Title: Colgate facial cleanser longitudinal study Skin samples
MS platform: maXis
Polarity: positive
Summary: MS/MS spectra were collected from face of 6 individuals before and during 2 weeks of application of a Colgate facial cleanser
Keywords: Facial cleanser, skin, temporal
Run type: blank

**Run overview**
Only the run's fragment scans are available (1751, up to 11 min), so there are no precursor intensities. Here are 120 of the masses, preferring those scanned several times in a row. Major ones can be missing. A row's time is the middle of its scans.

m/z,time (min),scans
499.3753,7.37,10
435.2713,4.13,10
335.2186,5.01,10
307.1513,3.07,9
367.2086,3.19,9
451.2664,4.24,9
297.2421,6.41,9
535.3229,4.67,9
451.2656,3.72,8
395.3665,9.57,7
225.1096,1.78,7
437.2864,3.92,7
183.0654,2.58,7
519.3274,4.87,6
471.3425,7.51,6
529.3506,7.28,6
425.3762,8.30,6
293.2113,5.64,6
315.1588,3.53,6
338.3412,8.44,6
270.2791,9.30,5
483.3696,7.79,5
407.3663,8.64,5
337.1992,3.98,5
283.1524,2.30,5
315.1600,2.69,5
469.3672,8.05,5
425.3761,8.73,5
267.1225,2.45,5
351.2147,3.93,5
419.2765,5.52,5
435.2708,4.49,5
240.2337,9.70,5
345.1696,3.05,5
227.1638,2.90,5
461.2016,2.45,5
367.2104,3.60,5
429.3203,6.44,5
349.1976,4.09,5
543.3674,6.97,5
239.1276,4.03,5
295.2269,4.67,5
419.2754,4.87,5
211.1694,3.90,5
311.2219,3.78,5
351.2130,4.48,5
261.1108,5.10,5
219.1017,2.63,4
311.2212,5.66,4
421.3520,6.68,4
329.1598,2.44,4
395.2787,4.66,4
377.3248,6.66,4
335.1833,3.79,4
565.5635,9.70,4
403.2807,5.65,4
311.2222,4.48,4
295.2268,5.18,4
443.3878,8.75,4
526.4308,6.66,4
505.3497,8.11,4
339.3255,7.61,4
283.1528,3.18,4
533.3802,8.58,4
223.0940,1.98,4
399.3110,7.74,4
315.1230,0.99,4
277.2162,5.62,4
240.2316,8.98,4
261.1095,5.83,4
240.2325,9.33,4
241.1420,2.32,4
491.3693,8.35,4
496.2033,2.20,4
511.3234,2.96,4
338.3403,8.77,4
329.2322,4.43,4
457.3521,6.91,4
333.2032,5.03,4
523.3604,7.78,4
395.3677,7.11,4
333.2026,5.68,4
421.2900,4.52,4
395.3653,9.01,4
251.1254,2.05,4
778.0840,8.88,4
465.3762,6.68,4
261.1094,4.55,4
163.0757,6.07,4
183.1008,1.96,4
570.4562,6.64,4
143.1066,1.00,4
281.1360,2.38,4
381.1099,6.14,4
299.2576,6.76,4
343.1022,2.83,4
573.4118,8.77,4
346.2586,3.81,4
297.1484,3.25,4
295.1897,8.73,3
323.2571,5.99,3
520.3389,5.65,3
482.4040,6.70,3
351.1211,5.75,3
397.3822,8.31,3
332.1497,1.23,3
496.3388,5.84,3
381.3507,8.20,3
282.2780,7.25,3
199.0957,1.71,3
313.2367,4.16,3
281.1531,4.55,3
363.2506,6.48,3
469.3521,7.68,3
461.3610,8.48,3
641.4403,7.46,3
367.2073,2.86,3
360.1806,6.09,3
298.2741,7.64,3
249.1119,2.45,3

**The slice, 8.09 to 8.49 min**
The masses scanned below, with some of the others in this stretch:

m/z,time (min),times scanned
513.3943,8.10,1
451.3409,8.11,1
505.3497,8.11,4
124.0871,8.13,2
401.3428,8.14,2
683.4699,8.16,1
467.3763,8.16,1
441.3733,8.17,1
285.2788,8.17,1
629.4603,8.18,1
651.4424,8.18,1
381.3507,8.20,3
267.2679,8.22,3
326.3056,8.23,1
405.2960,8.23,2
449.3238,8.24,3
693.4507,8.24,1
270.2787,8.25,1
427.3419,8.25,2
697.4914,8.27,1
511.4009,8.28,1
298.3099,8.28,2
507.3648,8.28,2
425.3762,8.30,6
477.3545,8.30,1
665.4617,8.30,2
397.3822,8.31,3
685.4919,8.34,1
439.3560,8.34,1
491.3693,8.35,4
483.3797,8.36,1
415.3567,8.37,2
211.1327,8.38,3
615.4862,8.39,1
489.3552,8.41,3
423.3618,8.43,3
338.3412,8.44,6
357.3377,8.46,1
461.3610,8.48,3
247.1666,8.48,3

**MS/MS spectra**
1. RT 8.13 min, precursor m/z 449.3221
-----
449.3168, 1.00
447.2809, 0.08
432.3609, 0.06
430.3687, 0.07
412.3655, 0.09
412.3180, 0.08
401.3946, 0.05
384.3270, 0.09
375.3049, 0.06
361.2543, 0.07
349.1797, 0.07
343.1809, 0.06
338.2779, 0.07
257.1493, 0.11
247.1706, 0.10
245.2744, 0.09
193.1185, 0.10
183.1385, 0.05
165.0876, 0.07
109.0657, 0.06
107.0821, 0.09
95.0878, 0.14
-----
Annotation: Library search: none. Formula: undetermined. Low-mass fragments fit 109.0657 C7H9O+.

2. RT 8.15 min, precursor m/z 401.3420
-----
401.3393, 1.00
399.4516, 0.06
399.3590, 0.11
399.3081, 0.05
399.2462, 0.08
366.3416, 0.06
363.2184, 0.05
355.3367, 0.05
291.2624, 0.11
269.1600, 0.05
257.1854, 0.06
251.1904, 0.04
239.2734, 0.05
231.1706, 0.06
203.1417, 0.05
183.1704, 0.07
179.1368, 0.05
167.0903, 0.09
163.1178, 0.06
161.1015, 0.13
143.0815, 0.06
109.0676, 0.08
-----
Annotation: Tentative composition C27H45O2+. This scan alone may not settle the call.

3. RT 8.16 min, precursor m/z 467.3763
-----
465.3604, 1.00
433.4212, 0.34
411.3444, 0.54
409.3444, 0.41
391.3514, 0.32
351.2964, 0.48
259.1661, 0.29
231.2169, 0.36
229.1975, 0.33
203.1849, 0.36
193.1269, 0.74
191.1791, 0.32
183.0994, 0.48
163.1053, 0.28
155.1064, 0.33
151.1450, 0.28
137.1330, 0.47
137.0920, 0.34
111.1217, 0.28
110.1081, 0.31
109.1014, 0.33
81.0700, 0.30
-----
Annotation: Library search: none. Formula: undetermined. Low-mass fragments fit 137.1330 C10H17+, 109.1014 C8H13+, 81.0700 C6H9+.

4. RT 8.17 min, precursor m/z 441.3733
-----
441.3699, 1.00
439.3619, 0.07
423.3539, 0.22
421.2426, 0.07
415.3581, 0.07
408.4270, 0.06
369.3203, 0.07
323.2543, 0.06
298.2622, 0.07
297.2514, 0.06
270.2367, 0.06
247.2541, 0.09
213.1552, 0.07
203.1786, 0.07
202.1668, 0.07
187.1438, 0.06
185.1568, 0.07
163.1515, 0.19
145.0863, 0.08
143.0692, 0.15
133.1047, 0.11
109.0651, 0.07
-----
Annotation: Tentative composition C30H49O2+.

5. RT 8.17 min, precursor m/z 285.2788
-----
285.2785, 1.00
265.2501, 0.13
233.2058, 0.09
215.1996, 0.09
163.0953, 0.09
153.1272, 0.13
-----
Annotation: Tentative composition C18H37O2+.

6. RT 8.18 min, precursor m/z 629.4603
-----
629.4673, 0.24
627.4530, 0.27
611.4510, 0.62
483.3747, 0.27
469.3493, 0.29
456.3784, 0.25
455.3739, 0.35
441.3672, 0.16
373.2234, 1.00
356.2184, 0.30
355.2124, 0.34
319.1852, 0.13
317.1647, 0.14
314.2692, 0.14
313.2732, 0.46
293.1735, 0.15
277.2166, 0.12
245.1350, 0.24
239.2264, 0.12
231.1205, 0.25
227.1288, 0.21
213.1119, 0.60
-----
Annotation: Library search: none. Formula: undetermined. Mass differences fit H2O to 611.4510.

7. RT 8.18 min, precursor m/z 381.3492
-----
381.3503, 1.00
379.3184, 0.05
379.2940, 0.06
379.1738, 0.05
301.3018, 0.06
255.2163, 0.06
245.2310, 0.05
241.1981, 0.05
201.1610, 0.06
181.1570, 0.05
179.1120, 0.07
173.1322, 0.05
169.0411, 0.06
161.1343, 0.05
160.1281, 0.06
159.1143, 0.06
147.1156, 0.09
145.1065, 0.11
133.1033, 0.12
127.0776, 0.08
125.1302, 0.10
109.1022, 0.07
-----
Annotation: Tentative composition C28H45+. This scan alone may not settle the call.

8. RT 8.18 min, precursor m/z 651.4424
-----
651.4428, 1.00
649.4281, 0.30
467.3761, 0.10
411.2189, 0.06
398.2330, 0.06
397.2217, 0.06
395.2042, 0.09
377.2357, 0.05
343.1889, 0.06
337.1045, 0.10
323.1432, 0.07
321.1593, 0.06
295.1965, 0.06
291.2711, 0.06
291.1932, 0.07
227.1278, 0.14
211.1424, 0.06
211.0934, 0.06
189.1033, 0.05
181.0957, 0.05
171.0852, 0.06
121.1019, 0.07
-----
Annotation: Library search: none. Formula: undetermined. Low-mass fragments fit 121.1019 C9H13+.

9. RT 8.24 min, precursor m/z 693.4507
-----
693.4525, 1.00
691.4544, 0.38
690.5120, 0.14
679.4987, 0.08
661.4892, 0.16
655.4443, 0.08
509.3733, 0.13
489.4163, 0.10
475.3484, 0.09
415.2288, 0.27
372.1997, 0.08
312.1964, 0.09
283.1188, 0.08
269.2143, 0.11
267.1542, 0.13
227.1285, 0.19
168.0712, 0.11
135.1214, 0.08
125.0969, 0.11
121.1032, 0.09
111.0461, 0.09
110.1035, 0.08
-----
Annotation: Tentative composition C37H66NaO10+. This scan alone may not settle the call.

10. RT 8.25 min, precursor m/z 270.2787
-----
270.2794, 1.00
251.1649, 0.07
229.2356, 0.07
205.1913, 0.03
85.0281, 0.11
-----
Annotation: Tentative composition C17H36NO+.

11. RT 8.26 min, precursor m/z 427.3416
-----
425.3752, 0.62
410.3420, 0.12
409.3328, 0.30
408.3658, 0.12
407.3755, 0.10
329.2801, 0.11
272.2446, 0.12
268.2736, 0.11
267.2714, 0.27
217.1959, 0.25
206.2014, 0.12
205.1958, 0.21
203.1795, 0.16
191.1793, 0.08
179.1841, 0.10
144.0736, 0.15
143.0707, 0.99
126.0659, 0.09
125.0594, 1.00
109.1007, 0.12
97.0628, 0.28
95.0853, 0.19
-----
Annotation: Tentative composition C25H47O5+. This scan alone may not settle the call.
Peaks:
- 95.0853: C7H11+
- 109.1007: C8H13+
- 125.0594: C7H9O2+
- 143.0707: C7H11O3+
- 191.1793: C14H23+
- 203.1795: C15H23+
- 205.1958: C15H25+
- 217.1959: C16H25+
- 409.3328: C25H45O4+ (H2O lost)

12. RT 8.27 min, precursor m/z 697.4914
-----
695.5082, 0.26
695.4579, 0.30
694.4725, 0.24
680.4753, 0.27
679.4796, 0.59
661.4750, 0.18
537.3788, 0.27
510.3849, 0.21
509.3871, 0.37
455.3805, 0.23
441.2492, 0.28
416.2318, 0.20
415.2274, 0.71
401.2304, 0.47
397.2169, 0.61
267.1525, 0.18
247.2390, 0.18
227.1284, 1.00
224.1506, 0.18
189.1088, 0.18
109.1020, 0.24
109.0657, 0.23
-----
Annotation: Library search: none. Formula: undetermined. Mass differences fit H2O to 679.4796. Low-mass fragments fit 109.1020 C8H13+, 109.0657 C7H9O+.

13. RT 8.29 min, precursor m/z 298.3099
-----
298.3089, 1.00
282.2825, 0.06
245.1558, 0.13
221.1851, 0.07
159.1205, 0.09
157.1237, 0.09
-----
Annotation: Tentative composition C19H40NO+.

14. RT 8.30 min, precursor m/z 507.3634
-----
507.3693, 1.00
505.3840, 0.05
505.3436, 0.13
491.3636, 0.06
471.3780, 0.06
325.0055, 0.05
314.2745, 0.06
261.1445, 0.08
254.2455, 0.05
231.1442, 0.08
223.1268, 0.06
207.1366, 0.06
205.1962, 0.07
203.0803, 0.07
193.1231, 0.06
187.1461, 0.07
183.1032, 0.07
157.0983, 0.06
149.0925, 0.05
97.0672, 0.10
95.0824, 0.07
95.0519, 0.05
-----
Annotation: Tentative composition C28H52NaO6+. Another ion of the same compound would help confirm this.

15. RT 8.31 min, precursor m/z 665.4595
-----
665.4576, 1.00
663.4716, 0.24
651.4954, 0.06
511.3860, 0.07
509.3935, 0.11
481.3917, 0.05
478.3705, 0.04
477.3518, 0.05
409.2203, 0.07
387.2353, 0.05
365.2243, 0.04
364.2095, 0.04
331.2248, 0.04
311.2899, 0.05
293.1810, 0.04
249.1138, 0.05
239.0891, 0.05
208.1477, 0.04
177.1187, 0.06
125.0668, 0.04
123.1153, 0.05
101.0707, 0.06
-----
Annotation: Ion formula C36H66NaO9+; adduct and structure open. Another ion of the same compound would help confirm this.

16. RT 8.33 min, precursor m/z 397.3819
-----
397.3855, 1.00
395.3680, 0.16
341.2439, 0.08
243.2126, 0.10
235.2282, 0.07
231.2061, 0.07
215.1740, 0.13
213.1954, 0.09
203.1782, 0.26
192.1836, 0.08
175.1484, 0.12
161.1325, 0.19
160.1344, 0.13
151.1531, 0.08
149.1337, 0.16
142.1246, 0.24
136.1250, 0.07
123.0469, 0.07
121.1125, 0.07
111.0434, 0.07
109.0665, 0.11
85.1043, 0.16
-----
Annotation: Tentative composition C29H49+.

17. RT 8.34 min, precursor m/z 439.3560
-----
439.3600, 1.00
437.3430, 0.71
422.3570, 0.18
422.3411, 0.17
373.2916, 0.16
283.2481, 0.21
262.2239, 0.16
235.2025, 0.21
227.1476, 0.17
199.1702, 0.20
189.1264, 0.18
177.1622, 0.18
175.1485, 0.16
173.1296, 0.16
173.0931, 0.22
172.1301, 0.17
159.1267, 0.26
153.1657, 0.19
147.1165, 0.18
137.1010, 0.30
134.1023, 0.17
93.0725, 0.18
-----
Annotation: Tentative composition C30H47O2+.

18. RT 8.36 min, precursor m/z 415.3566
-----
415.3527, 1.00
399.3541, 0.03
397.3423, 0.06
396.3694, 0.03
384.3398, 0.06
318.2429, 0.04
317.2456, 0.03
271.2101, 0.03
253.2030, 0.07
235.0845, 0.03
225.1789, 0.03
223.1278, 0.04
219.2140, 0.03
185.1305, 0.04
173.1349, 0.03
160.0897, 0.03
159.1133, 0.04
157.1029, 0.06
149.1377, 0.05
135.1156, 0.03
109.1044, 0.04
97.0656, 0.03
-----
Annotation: Tentative composition C28H47O2+.

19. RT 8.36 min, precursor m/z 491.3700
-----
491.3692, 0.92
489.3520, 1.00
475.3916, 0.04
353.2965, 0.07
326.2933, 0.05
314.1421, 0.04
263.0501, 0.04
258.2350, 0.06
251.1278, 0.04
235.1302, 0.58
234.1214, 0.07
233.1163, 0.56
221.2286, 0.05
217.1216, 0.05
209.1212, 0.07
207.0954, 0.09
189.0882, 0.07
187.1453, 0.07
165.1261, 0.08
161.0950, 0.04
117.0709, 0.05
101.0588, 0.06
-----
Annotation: Tentative composition C30H51O5+. This scan alone may not settle the call.

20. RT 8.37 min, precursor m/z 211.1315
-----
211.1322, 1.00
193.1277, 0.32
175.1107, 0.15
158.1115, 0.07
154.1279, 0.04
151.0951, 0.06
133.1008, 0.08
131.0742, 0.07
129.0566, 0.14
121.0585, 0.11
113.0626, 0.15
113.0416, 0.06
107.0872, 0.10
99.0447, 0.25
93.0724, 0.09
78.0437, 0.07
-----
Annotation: Ion formula C12H19O3+; adduct and structure open. This scan alone may not settle the call.

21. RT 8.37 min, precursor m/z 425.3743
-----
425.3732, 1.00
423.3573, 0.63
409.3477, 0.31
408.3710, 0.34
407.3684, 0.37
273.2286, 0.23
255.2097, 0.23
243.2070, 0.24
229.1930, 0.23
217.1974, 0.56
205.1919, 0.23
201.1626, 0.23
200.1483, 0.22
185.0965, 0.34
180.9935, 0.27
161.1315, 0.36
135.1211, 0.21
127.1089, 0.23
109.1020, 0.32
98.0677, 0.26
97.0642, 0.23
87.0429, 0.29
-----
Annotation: Ion formula C30H49O+; adduct and structure open. This scan alone may not settle the call.

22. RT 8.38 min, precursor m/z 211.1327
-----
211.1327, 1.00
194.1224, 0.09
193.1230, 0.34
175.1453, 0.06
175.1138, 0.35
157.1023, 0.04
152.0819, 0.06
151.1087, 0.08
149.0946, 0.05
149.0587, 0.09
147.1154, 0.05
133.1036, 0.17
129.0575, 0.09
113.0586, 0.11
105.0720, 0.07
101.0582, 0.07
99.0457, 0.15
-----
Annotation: Ion formula C12H19O3+; adduct and structure open. This scan alone may not settle the call.

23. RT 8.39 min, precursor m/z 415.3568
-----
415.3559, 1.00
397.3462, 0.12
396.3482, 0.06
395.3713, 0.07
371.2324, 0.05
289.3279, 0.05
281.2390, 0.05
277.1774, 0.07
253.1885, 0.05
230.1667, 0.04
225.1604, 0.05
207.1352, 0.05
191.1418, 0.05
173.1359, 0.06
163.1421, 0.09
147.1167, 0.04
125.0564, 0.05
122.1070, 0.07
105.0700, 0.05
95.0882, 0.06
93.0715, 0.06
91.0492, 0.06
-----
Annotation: Tentative composition C28H47O2+.

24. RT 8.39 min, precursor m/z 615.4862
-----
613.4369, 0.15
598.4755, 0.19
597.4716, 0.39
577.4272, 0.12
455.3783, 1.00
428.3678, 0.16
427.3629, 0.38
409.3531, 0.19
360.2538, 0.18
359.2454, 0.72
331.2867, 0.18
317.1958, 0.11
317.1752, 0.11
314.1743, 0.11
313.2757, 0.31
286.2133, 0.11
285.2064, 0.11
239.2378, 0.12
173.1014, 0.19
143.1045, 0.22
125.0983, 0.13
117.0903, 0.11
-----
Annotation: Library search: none. Formula: undetermined.

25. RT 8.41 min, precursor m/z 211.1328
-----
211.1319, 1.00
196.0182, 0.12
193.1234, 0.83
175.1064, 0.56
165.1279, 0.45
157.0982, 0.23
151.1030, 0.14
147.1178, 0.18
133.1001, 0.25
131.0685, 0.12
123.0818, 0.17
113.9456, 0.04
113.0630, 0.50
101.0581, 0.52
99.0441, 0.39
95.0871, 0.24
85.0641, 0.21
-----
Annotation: Ion formula C12H19O3+; adduct and structure open. This scan alone may not settle the call.

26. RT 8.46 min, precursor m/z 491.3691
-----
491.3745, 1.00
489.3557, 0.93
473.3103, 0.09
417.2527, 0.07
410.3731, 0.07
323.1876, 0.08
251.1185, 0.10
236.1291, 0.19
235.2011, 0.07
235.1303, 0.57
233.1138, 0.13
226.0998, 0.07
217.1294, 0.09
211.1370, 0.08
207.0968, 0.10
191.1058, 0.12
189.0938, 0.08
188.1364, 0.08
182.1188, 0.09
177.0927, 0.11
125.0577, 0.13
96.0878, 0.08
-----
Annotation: Tentative composition C30H51O5+. This scan alone may not settle the call.

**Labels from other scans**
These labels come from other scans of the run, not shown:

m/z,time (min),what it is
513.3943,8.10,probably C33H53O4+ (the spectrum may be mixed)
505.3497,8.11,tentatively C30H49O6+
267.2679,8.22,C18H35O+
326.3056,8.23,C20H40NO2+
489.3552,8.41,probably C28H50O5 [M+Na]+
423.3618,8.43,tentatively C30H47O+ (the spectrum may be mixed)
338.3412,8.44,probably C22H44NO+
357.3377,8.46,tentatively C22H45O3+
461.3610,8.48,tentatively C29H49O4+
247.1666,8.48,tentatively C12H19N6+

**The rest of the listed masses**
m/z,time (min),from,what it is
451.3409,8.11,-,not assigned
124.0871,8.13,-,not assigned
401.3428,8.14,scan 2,tentatively C27H45O2+
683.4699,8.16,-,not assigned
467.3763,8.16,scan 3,not assigned
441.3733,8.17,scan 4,tentatively C30H49O2+
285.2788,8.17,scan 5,tentatively C18H37O2+
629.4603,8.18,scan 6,not assigned
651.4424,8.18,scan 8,not assigned
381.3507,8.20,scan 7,tentatively C28H45+
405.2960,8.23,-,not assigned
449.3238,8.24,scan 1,not assigned
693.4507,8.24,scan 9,tentatively C37H66NaO10+
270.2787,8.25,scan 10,tentatively C17H36NO+
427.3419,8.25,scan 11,tentatively C25H47O5+
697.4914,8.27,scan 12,not assigned
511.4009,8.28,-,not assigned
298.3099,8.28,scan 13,tentatively C19H40NO+
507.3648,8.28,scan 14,tentatively C28H52NaO6+
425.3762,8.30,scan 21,probably C30H49O+
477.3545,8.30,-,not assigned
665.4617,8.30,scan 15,probably C36H66NaO9+
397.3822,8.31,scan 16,tentatively C29H49+
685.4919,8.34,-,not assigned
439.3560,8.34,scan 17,tentatively C30H47O2+
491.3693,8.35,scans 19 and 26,tentatively C30H51O5+
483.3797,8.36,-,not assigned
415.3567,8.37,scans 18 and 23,tentatively C28H47O2+
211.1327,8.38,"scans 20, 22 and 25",probably C12H19O3+
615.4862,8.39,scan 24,not assigned